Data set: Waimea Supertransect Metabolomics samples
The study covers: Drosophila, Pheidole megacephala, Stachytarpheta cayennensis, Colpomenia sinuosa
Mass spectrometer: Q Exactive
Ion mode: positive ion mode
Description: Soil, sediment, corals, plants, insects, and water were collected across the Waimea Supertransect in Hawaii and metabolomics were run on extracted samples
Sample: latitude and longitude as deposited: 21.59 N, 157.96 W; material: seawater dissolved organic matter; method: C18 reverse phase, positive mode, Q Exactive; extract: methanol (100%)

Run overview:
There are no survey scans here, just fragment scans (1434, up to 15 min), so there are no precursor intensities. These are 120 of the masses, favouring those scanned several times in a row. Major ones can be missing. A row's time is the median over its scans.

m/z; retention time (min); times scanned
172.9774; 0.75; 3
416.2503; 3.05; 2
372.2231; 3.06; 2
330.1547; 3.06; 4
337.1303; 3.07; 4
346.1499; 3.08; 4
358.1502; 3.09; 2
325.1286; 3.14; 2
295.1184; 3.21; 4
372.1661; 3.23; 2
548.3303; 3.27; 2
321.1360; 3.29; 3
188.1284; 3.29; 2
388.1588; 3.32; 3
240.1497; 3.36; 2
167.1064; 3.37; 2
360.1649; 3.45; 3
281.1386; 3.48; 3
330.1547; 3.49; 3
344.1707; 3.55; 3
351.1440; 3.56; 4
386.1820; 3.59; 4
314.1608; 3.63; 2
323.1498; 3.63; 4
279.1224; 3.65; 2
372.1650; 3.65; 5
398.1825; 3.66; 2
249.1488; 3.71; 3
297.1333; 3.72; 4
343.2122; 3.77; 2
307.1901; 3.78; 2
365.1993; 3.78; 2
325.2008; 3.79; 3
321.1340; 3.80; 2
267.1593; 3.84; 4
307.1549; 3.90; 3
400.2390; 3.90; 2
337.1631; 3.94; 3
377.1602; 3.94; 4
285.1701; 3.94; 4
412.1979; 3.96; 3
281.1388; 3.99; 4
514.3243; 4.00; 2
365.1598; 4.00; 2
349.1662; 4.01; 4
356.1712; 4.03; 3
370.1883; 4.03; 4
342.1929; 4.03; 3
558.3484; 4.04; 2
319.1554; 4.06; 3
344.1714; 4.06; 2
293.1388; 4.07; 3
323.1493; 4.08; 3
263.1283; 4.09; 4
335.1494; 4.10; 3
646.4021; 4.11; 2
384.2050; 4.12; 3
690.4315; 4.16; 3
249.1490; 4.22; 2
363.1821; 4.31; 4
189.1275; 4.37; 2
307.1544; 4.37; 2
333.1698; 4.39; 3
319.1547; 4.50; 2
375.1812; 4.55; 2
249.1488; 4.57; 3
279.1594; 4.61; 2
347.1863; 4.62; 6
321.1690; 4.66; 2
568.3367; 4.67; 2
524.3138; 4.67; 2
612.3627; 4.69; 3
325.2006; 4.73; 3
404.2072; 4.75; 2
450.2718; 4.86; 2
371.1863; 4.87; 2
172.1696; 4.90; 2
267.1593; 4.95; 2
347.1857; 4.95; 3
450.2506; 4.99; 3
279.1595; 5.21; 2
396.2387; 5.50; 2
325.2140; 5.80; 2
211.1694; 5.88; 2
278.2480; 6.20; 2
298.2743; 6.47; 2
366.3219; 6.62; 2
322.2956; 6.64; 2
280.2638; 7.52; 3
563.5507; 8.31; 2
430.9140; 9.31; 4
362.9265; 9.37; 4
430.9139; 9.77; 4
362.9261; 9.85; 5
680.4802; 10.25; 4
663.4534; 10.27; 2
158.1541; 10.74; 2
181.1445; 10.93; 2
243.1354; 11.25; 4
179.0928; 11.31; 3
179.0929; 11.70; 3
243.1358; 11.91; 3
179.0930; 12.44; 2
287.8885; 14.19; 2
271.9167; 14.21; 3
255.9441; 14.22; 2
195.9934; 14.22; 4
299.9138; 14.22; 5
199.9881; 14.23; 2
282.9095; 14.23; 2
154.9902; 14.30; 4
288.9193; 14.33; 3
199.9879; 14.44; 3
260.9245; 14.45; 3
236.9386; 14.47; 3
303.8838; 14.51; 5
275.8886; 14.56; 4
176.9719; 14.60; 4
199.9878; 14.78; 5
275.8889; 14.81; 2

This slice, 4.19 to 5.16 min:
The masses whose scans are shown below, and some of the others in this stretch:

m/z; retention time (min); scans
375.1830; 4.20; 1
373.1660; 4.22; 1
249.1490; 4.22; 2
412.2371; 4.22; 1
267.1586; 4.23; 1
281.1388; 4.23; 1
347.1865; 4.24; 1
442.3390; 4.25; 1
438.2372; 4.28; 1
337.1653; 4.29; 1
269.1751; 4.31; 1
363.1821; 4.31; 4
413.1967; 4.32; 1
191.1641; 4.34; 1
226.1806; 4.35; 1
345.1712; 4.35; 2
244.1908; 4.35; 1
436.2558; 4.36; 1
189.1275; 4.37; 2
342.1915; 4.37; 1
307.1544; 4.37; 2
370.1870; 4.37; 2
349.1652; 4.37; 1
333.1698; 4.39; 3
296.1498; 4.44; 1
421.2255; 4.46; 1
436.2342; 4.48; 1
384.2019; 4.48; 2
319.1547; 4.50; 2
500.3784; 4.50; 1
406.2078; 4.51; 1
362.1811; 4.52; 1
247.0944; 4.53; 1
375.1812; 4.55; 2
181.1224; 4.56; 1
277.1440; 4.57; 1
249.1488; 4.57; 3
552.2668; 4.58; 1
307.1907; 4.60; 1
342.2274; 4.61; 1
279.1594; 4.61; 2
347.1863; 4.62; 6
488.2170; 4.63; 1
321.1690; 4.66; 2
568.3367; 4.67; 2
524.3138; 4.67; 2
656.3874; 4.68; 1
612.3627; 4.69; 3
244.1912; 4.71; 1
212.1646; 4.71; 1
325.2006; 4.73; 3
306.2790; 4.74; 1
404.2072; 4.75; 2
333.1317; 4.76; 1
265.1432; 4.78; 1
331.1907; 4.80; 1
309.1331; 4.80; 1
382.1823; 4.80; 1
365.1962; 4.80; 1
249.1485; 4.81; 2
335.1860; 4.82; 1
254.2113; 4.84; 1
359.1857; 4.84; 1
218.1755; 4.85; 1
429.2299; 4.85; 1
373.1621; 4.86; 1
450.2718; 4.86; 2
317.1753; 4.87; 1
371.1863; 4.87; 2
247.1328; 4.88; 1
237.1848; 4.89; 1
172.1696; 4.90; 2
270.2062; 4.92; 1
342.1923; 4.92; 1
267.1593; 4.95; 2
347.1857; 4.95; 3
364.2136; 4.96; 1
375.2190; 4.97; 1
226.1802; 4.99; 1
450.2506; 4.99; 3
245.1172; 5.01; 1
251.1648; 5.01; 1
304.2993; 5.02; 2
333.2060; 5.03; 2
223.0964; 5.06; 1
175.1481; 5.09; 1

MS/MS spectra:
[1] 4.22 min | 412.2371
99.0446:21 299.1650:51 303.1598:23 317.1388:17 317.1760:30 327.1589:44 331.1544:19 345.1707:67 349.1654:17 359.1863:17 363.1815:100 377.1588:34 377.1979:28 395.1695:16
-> Low-mass fragments fit 99.0446 C5H7O2+.

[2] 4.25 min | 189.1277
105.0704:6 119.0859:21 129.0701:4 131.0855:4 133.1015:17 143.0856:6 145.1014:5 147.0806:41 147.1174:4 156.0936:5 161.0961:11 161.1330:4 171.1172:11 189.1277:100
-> Ion formula C13H17O+; adduct and structure open. (p = 1.00)

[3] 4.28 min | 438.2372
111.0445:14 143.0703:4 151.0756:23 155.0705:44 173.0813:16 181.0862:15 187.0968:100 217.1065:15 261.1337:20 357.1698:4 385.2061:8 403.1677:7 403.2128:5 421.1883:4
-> C19H36NO10+; most likely C19H32O10 as [M+NH4]+. No structure assigned. (p = 0.95)

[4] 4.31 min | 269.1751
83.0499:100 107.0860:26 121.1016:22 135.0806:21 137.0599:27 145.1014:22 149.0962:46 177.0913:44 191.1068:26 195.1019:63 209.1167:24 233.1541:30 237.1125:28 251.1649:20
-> Precursor loses H2O to 251.1649, 2 H2O to 233.1541. C15H25O4+; most likely C15H24O4 as [M+H]+. No structure assigned. (p = 0.70)

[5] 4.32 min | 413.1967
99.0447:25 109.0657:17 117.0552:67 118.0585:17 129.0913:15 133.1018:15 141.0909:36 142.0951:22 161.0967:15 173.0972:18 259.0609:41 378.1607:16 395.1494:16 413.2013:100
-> Low-mass fragments fit 133.1018 C10H13+, 117.0552 C5H9O3+, 109.0657 C7H9O+, 99.0447 C5H7O2+. Tentative formulas, best first: C24H29O6+, score 0.62.

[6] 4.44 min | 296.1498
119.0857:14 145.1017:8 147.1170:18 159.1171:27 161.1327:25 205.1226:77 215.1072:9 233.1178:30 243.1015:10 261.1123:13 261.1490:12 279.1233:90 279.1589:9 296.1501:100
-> C15H22NO5+; most likely C15H18O5 as [M+NH4]+. No structure assigned. (p = 0.98)

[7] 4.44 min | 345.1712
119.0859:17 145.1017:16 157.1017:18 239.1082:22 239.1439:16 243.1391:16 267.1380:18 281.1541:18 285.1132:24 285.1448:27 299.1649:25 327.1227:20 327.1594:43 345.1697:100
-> C20H25O5+; most likely C20H24O5 as [M+H]+. No structure assigned. (p = 0.73)

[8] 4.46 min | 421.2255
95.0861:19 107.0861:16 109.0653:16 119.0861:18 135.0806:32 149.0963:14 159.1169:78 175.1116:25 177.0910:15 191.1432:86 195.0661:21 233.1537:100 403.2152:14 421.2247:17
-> Ion formula C23H33O7+; adduct and structure open. (p = 0.98)

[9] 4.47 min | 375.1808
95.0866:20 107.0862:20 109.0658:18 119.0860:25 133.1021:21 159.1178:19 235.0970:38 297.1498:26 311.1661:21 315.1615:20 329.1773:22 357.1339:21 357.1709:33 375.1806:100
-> Ion formula C21H27O6+; adduct and structure open. (p = 0.99)

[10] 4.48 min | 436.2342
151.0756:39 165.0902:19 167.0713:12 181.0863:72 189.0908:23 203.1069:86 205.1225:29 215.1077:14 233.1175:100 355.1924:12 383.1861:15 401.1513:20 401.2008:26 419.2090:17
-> Precursor loses NH3 to 419.2090. C23H34NO7+; most likely C23H30O7 as [M+NH4]+. No structure assigned. (p = 0.73)

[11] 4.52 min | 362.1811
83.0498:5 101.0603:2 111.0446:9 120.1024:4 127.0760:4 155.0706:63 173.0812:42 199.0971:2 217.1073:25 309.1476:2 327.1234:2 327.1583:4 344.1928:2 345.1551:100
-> Precursor loses NH3 to 345.1551. Tentatively 1,4,11,14-tetraoxacycloicosane-5,10,15,20-tetrone, O=C1CCCCC(=O)OCCOC(=O)CCCCC(=O)OCCO1 (C16H24O8, [M+NH4]+). (p = 0.53).
Ranked candidates for C16H24O8 [M+NH4]+:
1,4,11,14-tetraoxacycloicosane-5,10,15,20-tetrone, O=C1CCCCC(=O)OCCOC(=O)CCCCC(=O)OCCO1 53%
1,6,11,16-tetraoxacycloicosane-2,5,12,15-tetrone, O=C1CCC(=O)OCCCCOC(=O)CCC(=O)OCCCCO1 3%
other 44%

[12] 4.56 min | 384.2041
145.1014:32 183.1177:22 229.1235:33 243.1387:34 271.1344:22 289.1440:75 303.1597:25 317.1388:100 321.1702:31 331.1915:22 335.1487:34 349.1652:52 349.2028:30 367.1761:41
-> C19H30NO7+; most likely C19H26O7 as [M+NH4]+. No structure assigned. (p = 0.97)

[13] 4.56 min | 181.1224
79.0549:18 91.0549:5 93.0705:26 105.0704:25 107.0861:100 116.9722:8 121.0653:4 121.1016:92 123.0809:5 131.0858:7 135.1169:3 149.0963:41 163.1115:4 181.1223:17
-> Ion formula C11H17O2+; adduct and structure open. (p = 1.00)

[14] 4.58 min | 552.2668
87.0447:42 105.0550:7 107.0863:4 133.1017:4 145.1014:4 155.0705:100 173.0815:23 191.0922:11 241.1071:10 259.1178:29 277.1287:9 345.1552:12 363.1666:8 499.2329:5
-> [M+NH4]+ of C24H38O13, probably CC(O)CC(=O)OC(C)CC(=O)OC(C)CC(=O)OC(C)CC(=O)OC(C)CC(=O)OC(C)CC(=O)O. (p = 0.74).
Ranked candidates for C24H38O13 [M+NH4]+:
CC(O)CC(=O)OC(C)CC(=O)OC(C)CC(=O)OC(C)CC(=O)OC(C)CC(=O)OC(C)CC(=O)O 74%
other 26%

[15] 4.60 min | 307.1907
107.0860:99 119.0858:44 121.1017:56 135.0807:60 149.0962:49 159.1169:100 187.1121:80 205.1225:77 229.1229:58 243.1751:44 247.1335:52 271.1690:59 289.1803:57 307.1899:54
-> Ion formula C18H27O4+; adduct and structure open. (p = 1.00)

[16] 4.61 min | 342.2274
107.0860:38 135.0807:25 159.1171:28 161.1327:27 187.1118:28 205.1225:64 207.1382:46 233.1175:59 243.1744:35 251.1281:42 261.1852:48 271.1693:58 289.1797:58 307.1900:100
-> C18H32NO5+; most likely C18H28O5 as [M+NH4]+. No structure assigned. (p = 0.99)

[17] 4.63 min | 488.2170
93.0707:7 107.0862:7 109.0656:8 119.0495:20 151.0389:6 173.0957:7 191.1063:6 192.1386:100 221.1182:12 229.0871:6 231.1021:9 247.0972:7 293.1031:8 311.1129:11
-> Low-mass fragments fit 109.0656 C7H9O+, 107.0862 C8H11+, 93.0707 C7H9+.

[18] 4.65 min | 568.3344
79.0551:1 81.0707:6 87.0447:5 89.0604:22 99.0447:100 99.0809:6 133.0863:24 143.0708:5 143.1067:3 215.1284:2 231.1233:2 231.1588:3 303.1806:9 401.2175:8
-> C26H50NO12+; most likely C26H46O12 as [M+NH4]+. No structure assigned. (p = 0.98) Likely class: Carboxylic acids and derivatives.

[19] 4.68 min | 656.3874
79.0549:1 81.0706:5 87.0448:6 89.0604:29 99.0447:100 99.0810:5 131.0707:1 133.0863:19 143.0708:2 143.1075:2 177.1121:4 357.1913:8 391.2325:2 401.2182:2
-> C30H58NO14+; most likely C30H54O14 as [M+NH4]+. No structure assigned. (p = 0.99) Likely class: Carboxylic acids and derivatives.

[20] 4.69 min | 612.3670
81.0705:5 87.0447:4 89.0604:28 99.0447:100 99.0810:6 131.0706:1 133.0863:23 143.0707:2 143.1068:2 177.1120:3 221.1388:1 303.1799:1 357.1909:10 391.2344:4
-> Low-mass fragments fit 99.0810 C6H11O+, 99.0447 C5H7O2+, 89.0604 C4H9O2+, 81.0705 C6H9+. Tentative formulas, best first: C32H55NO8P+, score 0.68. If right, neutral C32H54NO8P, [M+H]+.

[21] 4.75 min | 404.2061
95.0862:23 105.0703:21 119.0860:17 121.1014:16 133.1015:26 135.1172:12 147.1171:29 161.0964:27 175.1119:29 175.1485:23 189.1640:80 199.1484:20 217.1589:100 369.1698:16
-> C22H30NO6+; most likely C22H26O6 as [M+NH4]+. No structure assigned. (p = 0.99)

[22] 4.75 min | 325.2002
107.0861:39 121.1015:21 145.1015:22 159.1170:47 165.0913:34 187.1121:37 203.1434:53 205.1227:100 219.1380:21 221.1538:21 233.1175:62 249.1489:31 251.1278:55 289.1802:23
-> Ion formula C18H29O5+; adduct and structure open. (p = 0.99)

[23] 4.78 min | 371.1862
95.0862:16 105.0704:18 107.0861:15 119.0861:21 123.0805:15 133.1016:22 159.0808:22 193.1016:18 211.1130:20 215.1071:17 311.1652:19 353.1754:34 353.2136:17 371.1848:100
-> Ion formula C22H27O5+; adduct and structure open. (p = 0.92)

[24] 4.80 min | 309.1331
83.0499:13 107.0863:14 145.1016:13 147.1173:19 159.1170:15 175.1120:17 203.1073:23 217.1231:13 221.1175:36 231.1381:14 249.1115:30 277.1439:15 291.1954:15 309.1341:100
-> C16H21O6+; most likely C16H20O6 as [M+H]+. No structure assigned. This scan alone may not settle the call. (p = 0.76)

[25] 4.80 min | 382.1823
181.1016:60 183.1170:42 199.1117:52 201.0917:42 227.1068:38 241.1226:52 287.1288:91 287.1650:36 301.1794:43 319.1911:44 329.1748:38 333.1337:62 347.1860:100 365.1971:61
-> Not annotated.

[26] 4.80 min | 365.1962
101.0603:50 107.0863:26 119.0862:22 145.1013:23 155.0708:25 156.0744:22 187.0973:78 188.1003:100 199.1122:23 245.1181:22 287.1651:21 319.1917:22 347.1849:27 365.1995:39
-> Precursor loses CH2O2 to 319.1917. C20H29O6+; most likely C20H28O6 as [M+H]+. No structure assigned. (p = 0.84).
Ranked candidates for C20H28O6 [M+H]+:
CC1CC(O)C2C3(C)CCCC2(COC3=O)C12CCC1(CCOC1=O)O2 21%
Amarolide, CC1CC(O)C(=O)C2(C)C1CC1OC(=O)CC3C(C)C(=O)C(O)C2C13C 9%
CC1CC2OC(=O)C3(C)C(=O)CCC(C)(C23)C12CCC1(COC(O)C1)O2 5%
CC12CCCC34COC(C)(CC(OC1=O)C23)C41CCC2(COC(O)C2)O1 4%
other 61%

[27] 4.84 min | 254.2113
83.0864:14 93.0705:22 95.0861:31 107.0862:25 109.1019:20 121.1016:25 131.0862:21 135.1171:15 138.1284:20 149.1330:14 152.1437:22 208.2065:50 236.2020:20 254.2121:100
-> Ion formula C15H28NO2+; adduct and structure open. (p = 0.99)

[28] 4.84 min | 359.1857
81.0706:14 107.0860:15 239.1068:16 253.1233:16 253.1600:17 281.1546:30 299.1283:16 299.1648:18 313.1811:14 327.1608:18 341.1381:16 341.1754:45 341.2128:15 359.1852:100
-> Ion formula C21H27O5+; adduct and structure open. (p = 0.99)

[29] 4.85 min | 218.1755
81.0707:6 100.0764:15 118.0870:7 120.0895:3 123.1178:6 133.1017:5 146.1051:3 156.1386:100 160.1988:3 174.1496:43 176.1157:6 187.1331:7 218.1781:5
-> C11H24NO3+; most likely C11H23NO3 as [M+H]+. No structure assigned. (p = 0.77)

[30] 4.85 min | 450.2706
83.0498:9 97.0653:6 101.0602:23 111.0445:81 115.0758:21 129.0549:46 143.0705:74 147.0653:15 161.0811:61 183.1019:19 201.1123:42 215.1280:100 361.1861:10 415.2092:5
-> C21H40NO9+; most likely C21H36O9 as [M+NH4]+. No structure assigned. (p = 0.98)

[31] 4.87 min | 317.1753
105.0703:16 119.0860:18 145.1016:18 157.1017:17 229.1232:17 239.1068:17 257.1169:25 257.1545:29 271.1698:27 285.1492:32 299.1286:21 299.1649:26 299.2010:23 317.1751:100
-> Ion formula C19H25O4+; adduct and structure open. (p = 0.99)

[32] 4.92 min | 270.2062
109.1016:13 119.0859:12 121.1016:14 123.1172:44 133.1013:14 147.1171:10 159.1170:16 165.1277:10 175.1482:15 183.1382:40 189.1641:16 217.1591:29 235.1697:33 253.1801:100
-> C15H28NO3+; most likely C15H24O3 as [M+NH4]+. No structure assigned. (p = 0.95)

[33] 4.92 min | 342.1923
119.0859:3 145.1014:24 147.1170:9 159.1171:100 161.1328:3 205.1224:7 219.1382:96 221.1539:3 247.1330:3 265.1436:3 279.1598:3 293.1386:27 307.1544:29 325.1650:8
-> C17H28NO6+; most likely C17H24O6 as [M+NH4]+. No structure assigned. (p = 0.95)

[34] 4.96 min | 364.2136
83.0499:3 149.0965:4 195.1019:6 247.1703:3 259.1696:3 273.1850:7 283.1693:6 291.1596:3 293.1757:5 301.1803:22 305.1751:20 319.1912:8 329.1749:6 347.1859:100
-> C20H30NO5+; most likely C20H26O5 as [M+NH4]+. No structure assigned. (p = 0.88)

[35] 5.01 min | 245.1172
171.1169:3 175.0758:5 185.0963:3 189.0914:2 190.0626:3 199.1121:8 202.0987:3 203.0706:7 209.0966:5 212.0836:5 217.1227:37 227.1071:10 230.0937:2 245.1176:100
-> Ion formula C15H17O3+; adduct and structure open. (p = 1.00)

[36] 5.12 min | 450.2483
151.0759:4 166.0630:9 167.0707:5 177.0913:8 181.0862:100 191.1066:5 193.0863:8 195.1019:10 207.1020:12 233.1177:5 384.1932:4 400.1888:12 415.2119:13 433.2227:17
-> Precursor loses NH3 to 433.2227, H2O + NH3 to 415.2119. Ion formula probably C24H36NO7+. (p = 0.84)

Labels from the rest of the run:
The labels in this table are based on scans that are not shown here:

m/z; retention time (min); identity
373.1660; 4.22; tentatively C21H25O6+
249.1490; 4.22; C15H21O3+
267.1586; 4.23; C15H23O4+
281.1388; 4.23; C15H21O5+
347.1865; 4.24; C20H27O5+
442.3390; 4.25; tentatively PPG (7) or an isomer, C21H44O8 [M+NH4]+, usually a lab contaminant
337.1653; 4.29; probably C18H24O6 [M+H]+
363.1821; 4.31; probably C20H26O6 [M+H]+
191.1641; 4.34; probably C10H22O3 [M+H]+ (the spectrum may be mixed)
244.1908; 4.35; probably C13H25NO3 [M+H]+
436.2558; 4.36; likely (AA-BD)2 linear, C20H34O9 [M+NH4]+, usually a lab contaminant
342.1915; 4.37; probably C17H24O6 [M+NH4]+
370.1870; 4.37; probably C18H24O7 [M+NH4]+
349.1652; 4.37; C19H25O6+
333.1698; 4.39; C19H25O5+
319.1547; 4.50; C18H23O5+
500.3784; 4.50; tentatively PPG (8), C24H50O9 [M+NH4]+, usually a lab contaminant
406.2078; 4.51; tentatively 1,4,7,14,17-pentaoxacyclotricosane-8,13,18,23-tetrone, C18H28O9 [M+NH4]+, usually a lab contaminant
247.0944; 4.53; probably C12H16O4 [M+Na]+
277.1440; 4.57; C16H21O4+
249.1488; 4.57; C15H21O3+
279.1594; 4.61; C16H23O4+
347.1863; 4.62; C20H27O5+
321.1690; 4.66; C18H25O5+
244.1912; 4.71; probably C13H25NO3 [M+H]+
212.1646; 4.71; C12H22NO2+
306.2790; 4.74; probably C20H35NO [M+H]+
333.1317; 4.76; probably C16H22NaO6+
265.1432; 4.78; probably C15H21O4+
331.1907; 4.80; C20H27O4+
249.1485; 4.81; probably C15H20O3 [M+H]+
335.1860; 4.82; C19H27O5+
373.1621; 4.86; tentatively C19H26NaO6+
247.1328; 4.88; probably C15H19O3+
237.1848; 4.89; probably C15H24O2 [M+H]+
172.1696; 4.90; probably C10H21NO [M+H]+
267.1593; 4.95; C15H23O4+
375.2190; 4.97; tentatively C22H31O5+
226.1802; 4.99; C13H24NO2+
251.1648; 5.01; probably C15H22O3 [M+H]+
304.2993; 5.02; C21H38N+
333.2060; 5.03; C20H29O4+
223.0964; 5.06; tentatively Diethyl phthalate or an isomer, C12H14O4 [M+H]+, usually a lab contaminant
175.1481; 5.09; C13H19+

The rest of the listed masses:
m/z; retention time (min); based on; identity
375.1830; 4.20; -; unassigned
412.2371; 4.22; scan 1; unassigned
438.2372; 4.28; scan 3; probably C19H32O10 [M+NH4]+
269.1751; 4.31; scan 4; probably C15H24O4 [M+H]+
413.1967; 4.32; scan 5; unassigned
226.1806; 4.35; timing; probably [M+H-H2O]+ of the molecule that gives 244.1908 (C13H25NO3)
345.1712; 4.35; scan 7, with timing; probably [M+H-H2O]+ of the molecule that gives 363.1821 (C20H26O6)
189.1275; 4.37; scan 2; C13H17O+
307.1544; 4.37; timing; probably [M+H-H2O]+ of the molecule that gives 342.1915 (C17H24O6)
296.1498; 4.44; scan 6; probably C15H18O5 [M+NH4]+
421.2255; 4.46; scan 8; C23H33O7+
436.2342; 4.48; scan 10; probably C23H30O7 [M+NH4]+
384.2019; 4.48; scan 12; probably C19H26O7 [M+NH4]+
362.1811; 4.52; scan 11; tentatively 1,4,11,14-tetraoxacycloicosane-5,10,15,20-tetrone, C16H24O8 [M+NH4]+, usually a lab contaminant
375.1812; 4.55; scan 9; C21H27O6+
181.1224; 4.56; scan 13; C11H17O2+
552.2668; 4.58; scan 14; likely CC(O)CC(=O)OC(C)CC(=O)OC(C)CC(=O)OC(C)CC(=O)OC(C)CC(=O)OC(C)CC(=O)O, C24H38O13 [M+NH4]+, usually a lab contaminant
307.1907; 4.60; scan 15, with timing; probably [M+H-H2O]+ of the molecule that gives 342.2274 (C18H28O5)
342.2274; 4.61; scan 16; probably C18H28O5 [M+NH4]+
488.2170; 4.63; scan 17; unassigned
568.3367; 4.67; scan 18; probably C26H46O12 [M+NH4]+
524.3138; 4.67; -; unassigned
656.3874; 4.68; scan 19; probably C30H54O14 [M+NH4]+
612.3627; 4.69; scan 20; unassigned
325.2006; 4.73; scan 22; C18H29O5+
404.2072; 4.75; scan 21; probably C22H26O6 [M+NH4]+
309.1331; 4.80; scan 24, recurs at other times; probably C16H20O6 [M+H]+ (perhaps background, or a peak's tail)
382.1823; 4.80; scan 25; unassigned
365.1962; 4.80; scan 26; probably C20H28O6 [M+H]+
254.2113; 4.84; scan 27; C15H28NO2+
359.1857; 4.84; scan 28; C21H27O5+
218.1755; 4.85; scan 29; probably C11H23NO3 [M+H]+
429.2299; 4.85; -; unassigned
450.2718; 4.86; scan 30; probably C21H36O9 [M+NH4]+
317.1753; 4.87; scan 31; C19H25O4+
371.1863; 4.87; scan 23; C22H27O5+
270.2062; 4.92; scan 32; probably C15H24O3 [M+NH4]+
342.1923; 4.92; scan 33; probably C17H24O6 [M+NH4]+
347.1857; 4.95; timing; probably [M+H]+ of the molecule that gives 364.2136 (C20H26O5)
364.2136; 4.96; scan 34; probably C20H26O5 [M+NH4]+
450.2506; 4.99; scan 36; tentatively C24H36NO7+
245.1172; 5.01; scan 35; C15H17O3+

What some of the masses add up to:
- At 4.31 min, 2 masses probably come from one molecule, C20H26O6: 363.1821 [M+H]+ and 345.1712 [M+H-H2O]+.
- At 4.35 min, 2 masses probably come from one molecule, C13H25NO3: 244.1908 [M+H]+ and 226.1806 [M+H-H2O]+.
- At 4.37 min, 2 masses probably come from one molecule, C17H24O6: 342.1915 [M+NH4]+ and 307.1544 [M+H-H2O]+.
- At 4.61 min, 2 masses probably come from one molecule, C18H28O5: 342.2274 [M+NH4]+ and 307.1907 [M+H-H2O]+.
- At 4.96 min, 2 masses probably come from one molecule, C20H26O5: 364.2136 [M+NH4]+ and 347.1857 [M+H]+.